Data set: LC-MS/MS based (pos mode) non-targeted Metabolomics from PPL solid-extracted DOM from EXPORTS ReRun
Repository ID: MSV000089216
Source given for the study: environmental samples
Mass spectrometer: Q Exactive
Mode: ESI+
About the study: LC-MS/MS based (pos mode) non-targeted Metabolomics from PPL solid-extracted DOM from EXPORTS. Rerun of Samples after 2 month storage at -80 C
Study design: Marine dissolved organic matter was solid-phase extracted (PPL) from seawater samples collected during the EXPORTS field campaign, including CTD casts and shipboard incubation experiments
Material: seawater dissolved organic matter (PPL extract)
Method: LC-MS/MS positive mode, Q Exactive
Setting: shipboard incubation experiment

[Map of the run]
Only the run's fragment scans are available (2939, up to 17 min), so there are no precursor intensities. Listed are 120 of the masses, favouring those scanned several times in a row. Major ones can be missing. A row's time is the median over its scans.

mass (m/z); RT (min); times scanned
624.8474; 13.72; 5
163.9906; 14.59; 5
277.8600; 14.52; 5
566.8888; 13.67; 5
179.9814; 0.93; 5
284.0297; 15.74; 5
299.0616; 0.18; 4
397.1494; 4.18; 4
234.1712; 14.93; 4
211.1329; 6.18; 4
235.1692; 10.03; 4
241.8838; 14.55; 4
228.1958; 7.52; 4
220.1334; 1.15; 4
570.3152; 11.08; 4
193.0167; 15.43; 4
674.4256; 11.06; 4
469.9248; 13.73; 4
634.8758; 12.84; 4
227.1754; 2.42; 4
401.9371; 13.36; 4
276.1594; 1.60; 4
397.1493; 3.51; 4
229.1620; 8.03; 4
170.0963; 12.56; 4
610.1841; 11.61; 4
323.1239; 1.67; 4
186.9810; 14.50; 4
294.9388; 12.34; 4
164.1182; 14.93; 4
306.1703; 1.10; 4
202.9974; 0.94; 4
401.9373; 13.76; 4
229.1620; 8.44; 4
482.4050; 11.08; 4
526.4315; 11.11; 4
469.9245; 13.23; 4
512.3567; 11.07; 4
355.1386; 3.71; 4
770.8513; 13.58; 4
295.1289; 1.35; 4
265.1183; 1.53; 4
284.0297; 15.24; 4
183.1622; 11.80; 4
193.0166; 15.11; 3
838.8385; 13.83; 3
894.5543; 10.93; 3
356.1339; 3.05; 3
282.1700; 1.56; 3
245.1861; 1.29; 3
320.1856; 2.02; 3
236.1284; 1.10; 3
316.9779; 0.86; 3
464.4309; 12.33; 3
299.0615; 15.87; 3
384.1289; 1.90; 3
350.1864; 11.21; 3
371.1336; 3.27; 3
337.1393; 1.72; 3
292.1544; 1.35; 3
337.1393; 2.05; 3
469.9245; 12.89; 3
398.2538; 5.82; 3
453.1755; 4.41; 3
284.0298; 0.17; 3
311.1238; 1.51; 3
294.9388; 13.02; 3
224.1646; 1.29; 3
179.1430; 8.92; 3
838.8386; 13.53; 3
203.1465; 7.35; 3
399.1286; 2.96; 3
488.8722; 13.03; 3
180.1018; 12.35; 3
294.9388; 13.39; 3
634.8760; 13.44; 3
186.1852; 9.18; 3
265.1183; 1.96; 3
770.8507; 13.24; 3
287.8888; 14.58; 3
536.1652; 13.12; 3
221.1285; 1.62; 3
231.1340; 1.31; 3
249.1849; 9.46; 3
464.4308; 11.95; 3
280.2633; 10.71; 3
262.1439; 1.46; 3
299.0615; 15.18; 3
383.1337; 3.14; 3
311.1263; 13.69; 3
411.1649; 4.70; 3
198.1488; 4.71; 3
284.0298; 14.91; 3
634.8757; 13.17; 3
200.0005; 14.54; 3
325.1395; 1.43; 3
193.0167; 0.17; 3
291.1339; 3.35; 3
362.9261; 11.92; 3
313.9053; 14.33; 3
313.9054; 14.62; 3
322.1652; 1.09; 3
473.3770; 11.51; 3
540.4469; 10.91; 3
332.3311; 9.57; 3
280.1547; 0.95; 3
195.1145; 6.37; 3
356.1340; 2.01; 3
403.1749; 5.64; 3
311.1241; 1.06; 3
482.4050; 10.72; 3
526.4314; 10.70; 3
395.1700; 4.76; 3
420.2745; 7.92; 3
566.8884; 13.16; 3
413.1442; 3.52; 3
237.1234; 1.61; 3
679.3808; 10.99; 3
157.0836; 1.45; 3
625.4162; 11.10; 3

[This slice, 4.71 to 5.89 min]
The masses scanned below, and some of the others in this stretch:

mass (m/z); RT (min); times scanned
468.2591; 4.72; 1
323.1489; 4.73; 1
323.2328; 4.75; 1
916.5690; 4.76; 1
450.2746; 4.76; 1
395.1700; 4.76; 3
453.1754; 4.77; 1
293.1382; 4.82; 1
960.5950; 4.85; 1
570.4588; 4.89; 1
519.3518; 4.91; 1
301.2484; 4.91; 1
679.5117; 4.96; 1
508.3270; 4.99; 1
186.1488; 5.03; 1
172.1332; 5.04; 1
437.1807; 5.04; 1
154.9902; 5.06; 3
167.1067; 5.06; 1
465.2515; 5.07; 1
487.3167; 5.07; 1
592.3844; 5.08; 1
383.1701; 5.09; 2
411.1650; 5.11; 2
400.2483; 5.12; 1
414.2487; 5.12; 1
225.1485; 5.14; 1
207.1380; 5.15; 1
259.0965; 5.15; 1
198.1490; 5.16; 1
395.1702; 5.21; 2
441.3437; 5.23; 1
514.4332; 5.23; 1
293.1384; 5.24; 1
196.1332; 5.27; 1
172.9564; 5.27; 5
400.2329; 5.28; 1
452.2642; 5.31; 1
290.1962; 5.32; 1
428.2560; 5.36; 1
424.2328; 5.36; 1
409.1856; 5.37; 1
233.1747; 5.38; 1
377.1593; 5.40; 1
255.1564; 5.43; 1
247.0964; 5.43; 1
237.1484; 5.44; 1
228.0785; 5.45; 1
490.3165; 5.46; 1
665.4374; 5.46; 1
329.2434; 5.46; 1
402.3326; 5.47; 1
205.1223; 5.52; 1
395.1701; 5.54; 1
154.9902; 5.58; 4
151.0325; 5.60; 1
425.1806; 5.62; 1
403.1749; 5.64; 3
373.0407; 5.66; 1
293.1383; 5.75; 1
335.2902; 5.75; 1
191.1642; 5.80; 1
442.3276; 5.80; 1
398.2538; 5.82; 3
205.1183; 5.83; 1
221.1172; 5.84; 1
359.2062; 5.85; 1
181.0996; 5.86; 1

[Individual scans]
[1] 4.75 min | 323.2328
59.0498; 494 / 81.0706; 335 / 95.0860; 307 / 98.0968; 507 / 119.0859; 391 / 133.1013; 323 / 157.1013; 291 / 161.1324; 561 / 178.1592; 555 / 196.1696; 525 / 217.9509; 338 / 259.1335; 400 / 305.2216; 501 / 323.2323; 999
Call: Best ion formula, uncertain: C18H31N2O3+.
Peak formulas, by exact mass: 59.0498 C3H7O+ | 81.0706 C6H9+ | 95.0860 C7H11+ | 98.0968 C6H12N+ | 119.0859 C9H11+ | 133.1013 C10H13+ | 157.1013 C12H13+ | 161.1324 C12H17+ | 178.1592 C12H20N+ | 196.1696 C12H22NO+ | 323.2323 precursor

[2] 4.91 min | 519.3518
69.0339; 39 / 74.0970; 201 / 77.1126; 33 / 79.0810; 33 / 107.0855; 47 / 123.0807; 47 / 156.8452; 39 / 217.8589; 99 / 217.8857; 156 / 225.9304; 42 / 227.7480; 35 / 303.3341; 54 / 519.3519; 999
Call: Best ion formula, uncertain: C26H48N4NaO5+. Another ion of the same compound would help confirm this.

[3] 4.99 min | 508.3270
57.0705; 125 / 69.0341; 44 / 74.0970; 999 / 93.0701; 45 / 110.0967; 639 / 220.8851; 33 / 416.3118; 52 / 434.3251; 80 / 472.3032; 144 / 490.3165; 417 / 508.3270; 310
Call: Precursor ion composition C28H46NO7+; no structure assigned.
Peak formulas, by exact mass: 57.0705 C4H9+ | 69.0341 C4H5O+ | 74.0970 C4H12N+ | 93.0701 C7H9+ | 110.0967 C7H12N+ | 490.3165 C28H44NO6+ (loss of H2O) | 508.3270 precursor

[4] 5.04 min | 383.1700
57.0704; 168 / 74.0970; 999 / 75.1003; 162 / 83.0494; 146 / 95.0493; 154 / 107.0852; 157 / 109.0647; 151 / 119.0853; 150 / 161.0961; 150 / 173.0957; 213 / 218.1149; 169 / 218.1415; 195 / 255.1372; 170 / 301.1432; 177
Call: Best ion formula, uncertain: C19H27O8+.
Peak formulas, by exact mass: 57.0704 C4H9+ | 83.0494 C5H7O+ | 95.0493 C6H7O+ | 107.0852 C8H11+ | 109.0647 C7H9O+ | 119.0853 C9H11+ | 161.0961 C11H13O+ | 173.0957 C12H13O+ | 301.1432 C18H21O4+

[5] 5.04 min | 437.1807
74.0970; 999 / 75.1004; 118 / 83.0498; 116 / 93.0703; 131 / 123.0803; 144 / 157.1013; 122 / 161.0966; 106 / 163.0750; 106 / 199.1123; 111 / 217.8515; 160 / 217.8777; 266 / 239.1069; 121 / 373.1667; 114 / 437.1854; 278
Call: Composition C22H29O9+; not identified further. This scan alone may not settle the call.

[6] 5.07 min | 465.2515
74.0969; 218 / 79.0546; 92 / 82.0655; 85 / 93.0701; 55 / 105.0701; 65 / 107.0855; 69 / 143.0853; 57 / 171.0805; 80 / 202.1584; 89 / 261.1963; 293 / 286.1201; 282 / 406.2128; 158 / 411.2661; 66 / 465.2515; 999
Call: By mass alone: 107.0855 C8H11+, 105.0701 C8H9+, 93.0701 C7H9+, 82.0655 C5H8N+, 79.0546 C6H7+, 74.0969 C4H12N+. No formula scored well. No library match.

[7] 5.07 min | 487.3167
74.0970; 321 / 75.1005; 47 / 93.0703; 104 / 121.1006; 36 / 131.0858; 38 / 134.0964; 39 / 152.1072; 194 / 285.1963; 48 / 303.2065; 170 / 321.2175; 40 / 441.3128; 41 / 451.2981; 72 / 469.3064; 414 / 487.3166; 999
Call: Composition C28H43N2O5+; not identified further.
Peak formulas, by exact mass: 74.0970 C4H12N+ | 93.0703 C7H9+ | 121.1006 C9H13+ | 131.0858 C10H11+ | 134.0964 C9H12N+ | 152.1072 C9H14NO+ | 285.1963 C18H25N2O+ | 303.2065 C18H27N2O2+ | 321.2175 C18H29N2O3+ | 441.3128 C27H41N2O3+ (loss of CH2O2) | 469.3064 C28H41N2O4+ (loss of H2O) | 487.3166 precursor

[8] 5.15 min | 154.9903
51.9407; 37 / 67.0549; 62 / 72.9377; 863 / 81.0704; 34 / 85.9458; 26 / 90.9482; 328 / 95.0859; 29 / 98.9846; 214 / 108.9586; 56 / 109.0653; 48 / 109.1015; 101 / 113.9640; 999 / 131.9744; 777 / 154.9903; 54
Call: Likely inorganic or metal-containing ion.

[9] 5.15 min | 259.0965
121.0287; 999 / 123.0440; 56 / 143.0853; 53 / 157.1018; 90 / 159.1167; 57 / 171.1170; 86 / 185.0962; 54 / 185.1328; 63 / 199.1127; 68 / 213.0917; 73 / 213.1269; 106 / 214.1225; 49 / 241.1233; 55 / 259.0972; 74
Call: Composition C15H15O4+; not identified further.
Peak formulas, by exact mass: 121.0287 C7H5O2+ | 123.0440 C7H7O2+ | 143.0853 C11H11+ | 157.1018 C12H13+ | 159.1167 C12H15+ (loss of C3O4) | 171.1170 C13H15+ (loss of C2O4) | 185.0962 C13H13O+ (loss of C2H2O3) | 213.0917 C14H13O2+ (loss of CH2O2) | 259.0972 precursor

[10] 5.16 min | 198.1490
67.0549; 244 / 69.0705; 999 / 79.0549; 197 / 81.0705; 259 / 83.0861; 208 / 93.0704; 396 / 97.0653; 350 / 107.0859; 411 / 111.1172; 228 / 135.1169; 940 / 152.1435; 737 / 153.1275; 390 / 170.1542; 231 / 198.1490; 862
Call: Best ion formula, uncertain: C11H20NO2+.
Peak formulas, by exact mass: 67.0549 C5H7+ | 69.0705 C5H9+ | 79.0549 C6H7+ | 81.0705 C6H9+ | 83.0861 C6H11+ | 93.0704 C7H9+ | 97.0653 C6H9O+ | 107.0859 C8H11+ (loss of C3H9NO2) | 111.1172 C8H15+ (loss of C3H5NO2) | 135.1169 C10H15+ (loss of CH5NO2) | 152.1435 C10H18N+ (loss of CH2O2) | 153.1275 C10H17O+ (loss of CH3NO) | 170.1542 C10H20NO+ (loss of CO) | 198.1490 precursor

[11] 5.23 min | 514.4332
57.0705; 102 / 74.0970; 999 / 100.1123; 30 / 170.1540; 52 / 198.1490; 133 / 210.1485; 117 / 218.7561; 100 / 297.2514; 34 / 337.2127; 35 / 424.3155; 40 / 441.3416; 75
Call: By mass alone: 170.1540 C10H20NO+, 74.0970 C4H12N+. No formula scored well. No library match.

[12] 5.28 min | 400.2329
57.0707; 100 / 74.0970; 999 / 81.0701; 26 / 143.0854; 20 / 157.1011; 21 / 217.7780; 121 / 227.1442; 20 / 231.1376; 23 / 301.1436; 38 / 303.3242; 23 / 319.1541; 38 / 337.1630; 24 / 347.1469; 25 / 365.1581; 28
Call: Best ion formula, uncertain: C20H34NO7+. Another ion of the same compound would help confirm this.
Peak formulas, by exact mass: 57.0707 C4H9+ | 74.0970 C4H12N+

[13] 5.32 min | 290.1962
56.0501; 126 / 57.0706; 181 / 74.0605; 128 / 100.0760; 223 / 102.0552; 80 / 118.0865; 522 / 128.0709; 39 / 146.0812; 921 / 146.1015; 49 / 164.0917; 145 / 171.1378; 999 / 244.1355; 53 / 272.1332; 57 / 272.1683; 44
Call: Likely formula C14H27NO5 ([M+H]+, ion C14H28NO5+). Class: Carboxylic acids and derivatives.
Peak formulas, by exact mass: 56.0501 C3H6N+ | 57.0706 C4H9+ | 74.0605 C3H8NO+ | 100.0760 C5H10NO+ | 102.0552 C4H8NO2+ | 118.0865 C5H12NO2+ | 146.0812 C6H12NO3+ | 164.0917 C6H14NO4+ | 171.1378 C10H19O2+

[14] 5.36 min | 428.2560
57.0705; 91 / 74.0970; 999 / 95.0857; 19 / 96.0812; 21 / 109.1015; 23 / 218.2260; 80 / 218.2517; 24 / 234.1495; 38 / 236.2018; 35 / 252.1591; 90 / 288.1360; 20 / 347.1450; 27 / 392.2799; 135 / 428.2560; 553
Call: Losses from the precursor: HCl to 392.2799. By mass alone: 74.0970 C4H12N+. No formula scored well. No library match.

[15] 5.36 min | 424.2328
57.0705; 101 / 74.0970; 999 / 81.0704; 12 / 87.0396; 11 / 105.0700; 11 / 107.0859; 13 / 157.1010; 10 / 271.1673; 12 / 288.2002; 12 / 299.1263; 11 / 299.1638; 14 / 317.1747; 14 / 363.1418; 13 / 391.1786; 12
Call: Best ion formula, uncertain: C22H34NO7+. Another ion of the same compound would help confirm this.
Peak formulas, by exact mass: 57.0705 C4H9+ | 74.0970 C4H12N+

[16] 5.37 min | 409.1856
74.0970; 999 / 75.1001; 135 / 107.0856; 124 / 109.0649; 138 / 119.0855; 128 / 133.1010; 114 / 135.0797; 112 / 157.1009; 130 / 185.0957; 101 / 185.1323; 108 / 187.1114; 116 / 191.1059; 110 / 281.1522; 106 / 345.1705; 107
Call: Best ion formula, uncertain: C21H29O8+.

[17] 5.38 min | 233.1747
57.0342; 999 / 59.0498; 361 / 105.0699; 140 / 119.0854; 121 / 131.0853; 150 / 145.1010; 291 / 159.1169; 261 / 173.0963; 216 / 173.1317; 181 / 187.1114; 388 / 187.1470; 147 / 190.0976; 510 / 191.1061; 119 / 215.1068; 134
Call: Best ion formula, uncertain: C12H25O4+.
Peak formulas, by exact mass: 57.0342 C3H5O+ | 59.0498 C3H7O+ | 105.0699 C8H9+ | 119.0854 C9H11+ | 131.0853 C10H11+ | 145.1010 C11H13+

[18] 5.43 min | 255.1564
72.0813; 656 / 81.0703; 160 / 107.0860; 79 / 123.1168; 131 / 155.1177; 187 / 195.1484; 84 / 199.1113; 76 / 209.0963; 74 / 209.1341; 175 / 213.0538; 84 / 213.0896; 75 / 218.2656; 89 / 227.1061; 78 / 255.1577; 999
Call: Best ion formula, uncertain: C12H24NaO4+. Another ion of the same compound would help confirm this.

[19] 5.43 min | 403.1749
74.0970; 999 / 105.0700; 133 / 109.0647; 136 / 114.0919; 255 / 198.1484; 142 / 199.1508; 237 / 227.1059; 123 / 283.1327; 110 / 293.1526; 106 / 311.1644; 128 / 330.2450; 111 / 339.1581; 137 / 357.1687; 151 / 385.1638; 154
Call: By mass alone: 114.0919 C6H12NO+, 109.0647 C7H9O+, 105.0700 C8H9+, 74.0970 C4H12N+. No formula scored well. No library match.

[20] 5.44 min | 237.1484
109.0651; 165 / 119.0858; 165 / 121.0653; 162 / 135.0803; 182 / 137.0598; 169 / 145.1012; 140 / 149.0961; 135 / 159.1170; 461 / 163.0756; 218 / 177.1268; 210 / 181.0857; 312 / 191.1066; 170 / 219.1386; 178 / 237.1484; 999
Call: Likely formula C14H20O3 ([M+H]+, ion C14H21O3+).
Peak formulas, by exact mass: 109.0651 C7H9O+ | 119.0858 C9H11+ | 121.0653 C8H9O+ | 135.0803 C9H11O+ | 137.0598 C8H9O2+ | 145.1012 C11H13+ (loss of C3H8O3) | 149.0961 C10H13O+ (loss of C4H8O2) | 159.1170 C12H15+ (loss of C2H6O3) | 163.0756 C10H11O2+ (loss of C4H10O) | 177.1268 C12H17O+ (loss of C2H4O2) | 181.0857 C10H13O3+ (loss of C4H8) | 191.1066 C12H15O2+ (loss of C2H6O) | 219.1386 C14H19O2+ (loss of H2O) | 237.1484 precursor

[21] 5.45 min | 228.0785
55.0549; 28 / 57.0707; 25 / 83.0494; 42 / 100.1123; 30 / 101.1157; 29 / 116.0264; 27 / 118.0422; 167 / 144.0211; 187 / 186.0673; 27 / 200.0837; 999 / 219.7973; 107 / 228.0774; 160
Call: Best ion formula, uncertain: C11H15ClNO2+.
Peak formulas, by exact mass: 83.0494 C5H7O+ | 118.0422 C5H9ClN+ | 144.0211 C6H7ClNO+ (loss of C5H8O) | 200.0837 C10H15ClNO+ (loss of CO) | 228.0774 precursor

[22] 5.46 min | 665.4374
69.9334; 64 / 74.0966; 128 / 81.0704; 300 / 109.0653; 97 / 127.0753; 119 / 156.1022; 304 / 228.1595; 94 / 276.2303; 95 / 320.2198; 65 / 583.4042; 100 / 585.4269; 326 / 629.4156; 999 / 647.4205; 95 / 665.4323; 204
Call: By mass alone: 156.1022 C8H14NO2+, 127.0753 C7H11O2+, 109.0653 C7H9O+, 81.0704 C6H9+, 74.0966 C4H12N+. Formula candidates: C36H61N2O9+ 0.42. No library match.

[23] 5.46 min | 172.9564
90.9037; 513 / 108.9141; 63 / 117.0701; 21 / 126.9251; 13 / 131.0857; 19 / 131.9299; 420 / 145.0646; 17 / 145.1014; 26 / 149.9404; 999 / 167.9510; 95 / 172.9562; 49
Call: Likely inorganic or metal-containing ion.

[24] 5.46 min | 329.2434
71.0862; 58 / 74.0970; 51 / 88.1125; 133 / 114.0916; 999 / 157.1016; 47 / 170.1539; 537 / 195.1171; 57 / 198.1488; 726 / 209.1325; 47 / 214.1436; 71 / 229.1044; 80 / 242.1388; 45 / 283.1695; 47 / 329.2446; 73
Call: Likely formula C17H32N2O4 ([M+H]+, ion C17H33N2O4+).
Peak formulas, by exact mass: 71.0862 C5H11+ | 74.0970 C4H12N+ | 88.1125 C5H14N+ | 114.0916 C6H12NO+ | 157.1016 C12H13+ | 170.1539 C10H20NO+ | 198.1488 C11H20NO2+ | 214.1436 C11H20NO3+ | 242.1388 C12H20NO4+ (loss of C5H13N) | 329.2446 precursor

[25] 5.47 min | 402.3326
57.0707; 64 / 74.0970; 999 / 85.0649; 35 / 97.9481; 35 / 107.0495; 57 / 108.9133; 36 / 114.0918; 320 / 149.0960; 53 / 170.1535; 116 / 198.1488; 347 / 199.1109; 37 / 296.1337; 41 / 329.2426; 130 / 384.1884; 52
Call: By mass alone: 149.0960 C10H13O+, 114.0918 C6H12NO+, 107.0495 C7H7O+, 74.0970 C4H12N+. Formula candidates: C21H44N3O4+ 0.16. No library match.

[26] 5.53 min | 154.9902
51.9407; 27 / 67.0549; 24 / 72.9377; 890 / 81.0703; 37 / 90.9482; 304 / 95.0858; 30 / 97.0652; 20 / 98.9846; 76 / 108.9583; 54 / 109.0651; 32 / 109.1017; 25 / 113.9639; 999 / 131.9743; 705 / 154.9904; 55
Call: Likely inorganic or metal-containing ion.

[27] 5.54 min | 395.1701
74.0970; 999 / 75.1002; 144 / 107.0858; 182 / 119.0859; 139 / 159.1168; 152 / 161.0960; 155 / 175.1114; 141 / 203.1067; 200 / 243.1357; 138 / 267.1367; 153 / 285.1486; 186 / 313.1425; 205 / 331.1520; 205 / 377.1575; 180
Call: Likely formula C20H26O8 ([M+H]+, ion C20H27O8+).
Peak formulas, by exact mass: 107.0858 C8H11+ | 119.0859 C9H11+ | 159.1168 C12H15+ | 161.0960 C11H13O+ | 175.1114 C12H15O+ | 203.1067 C13H15O2+ | 285.1486 C18H21O3+

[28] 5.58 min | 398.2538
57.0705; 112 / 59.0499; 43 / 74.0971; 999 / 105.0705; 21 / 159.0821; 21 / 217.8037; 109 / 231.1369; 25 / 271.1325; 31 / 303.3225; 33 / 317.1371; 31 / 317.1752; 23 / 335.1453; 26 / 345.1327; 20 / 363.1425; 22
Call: Best ion formula, uncertain: C21H36NO6+.
Peak formulas, by exact mass: 57.0705 C4H9+ | 59.0499 C3H7O+ | 74.0971 C4H12N+

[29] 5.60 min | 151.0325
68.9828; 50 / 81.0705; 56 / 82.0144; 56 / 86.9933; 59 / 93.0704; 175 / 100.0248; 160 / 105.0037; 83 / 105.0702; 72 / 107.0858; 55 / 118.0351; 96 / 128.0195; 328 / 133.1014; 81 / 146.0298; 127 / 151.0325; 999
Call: Best ion formula, uncertain: C7H7N2S+. The call may need more than this one scan.

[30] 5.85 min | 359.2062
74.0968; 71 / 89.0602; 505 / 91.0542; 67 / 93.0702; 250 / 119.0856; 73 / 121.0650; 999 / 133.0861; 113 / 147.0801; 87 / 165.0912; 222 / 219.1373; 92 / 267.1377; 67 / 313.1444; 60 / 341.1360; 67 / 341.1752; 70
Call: Likely formula C18H30O7 ([M+H]+, ion C18H31O7+).
Possible structures for C18H30O7 [M+H]+ (probability): 44% OCCOCCOCCOCCOCCOCCOc1ccccc1 | 56% none of these
Peak formulas, by exact mass: 89.0602 C4H9O2+ | 91.0542 C7H7+ | 93.0702 C7H9+ | 119.0856 C9H11+ | 121.0650 C8H9O+ | 133.0861 C6H13O3+ | 147.0801 C10H11O+ | 165.0912 C10H13O2+

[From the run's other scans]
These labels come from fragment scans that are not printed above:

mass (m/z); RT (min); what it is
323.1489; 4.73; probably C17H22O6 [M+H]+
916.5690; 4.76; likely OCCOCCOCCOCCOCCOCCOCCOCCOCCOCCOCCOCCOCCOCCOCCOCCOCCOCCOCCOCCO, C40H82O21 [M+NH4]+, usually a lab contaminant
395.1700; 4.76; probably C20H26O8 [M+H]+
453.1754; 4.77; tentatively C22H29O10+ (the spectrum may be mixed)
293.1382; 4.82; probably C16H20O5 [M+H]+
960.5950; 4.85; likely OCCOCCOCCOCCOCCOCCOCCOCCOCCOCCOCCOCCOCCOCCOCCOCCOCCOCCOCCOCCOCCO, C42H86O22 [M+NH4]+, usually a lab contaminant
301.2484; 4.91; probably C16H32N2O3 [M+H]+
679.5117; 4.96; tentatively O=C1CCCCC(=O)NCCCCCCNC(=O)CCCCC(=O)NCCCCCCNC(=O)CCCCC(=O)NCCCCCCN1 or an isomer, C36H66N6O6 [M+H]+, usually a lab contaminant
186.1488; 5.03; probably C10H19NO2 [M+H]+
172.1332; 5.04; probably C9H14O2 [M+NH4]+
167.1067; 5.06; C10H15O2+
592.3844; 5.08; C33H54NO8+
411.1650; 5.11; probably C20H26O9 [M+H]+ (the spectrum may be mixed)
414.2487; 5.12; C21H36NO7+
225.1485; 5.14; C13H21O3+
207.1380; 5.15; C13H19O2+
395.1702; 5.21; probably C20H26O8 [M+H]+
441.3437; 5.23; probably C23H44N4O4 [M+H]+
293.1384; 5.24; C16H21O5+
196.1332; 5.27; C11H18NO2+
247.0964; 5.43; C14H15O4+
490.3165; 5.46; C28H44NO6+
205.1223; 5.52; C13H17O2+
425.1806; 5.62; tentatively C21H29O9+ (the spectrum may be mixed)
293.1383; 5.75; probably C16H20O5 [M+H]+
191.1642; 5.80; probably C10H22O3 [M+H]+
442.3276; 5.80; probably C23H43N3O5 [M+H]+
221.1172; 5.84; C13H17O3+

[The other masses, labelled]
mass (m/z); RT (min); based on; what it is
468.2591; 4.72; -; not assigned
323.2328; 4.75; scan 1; tentatively C18H31N2O3+
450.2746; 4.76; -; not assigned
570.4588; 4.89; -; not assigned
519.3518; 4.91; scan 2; tentatively C26H48N4NaO5+
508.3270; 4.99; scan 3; C28H46NO7+
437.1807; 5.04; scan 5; probably C22H29O9+
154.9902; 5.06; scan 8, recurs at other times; probably an inorganic or metal-containing ion (perhaps background, or a peak's tail)
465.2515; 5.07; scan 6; not assigned
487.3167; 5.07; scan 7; C28H43N2O5+
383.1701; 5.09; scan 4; tentatively C19H27O8+
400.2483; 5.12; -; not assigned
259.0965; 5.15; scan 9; C15H15O4+
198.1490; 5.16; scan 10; tentatively C11H20NO2+
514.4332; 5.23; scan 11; not assigned
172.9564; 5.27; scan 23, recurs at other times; probably an inorganic or metal-containing ion (perhaps background, or a peak's tail)
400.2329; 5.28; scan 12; tentatively C20H34NO7+
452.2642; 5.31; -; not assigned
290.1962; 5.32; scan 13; probably C14H27NO5 [M+H]+
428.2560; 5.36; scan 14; not assigned
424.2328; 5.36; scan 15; tentatively C22H34NO7+
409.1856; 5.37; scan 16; tentatively C21H29O8+
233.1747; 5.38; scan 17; tentatively C12H25O4+
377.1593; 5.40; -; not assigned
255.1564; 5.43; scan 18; tentatively C12H24NaO4+
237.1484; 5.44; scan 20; probably C14H20O3 [M+H]+
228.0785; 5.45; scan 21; tentatively C11H15ClNO2+
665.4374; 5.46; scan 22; not assigned
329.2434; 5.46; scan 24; probably C17H32N2O4 [M+H]+
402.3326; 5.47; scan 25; not assigned
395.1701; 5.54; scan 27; probably C20H26O8 [M+H]+
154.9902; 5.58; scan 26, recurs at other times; probably an inorganic or metal-containing ion (perhaps background, or a peak's tail)
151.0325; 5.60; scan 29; tentatively C7H7N2S+
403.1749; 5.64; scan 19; not assigned
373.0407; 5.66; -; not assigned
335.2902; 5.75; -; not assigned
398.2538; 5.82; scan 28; tentatively C21H36NO6+
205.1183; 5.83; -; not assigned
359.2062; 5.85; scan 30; probably C18H30O7 [M+H]+, in a PEG-type series, so probably a contaminant
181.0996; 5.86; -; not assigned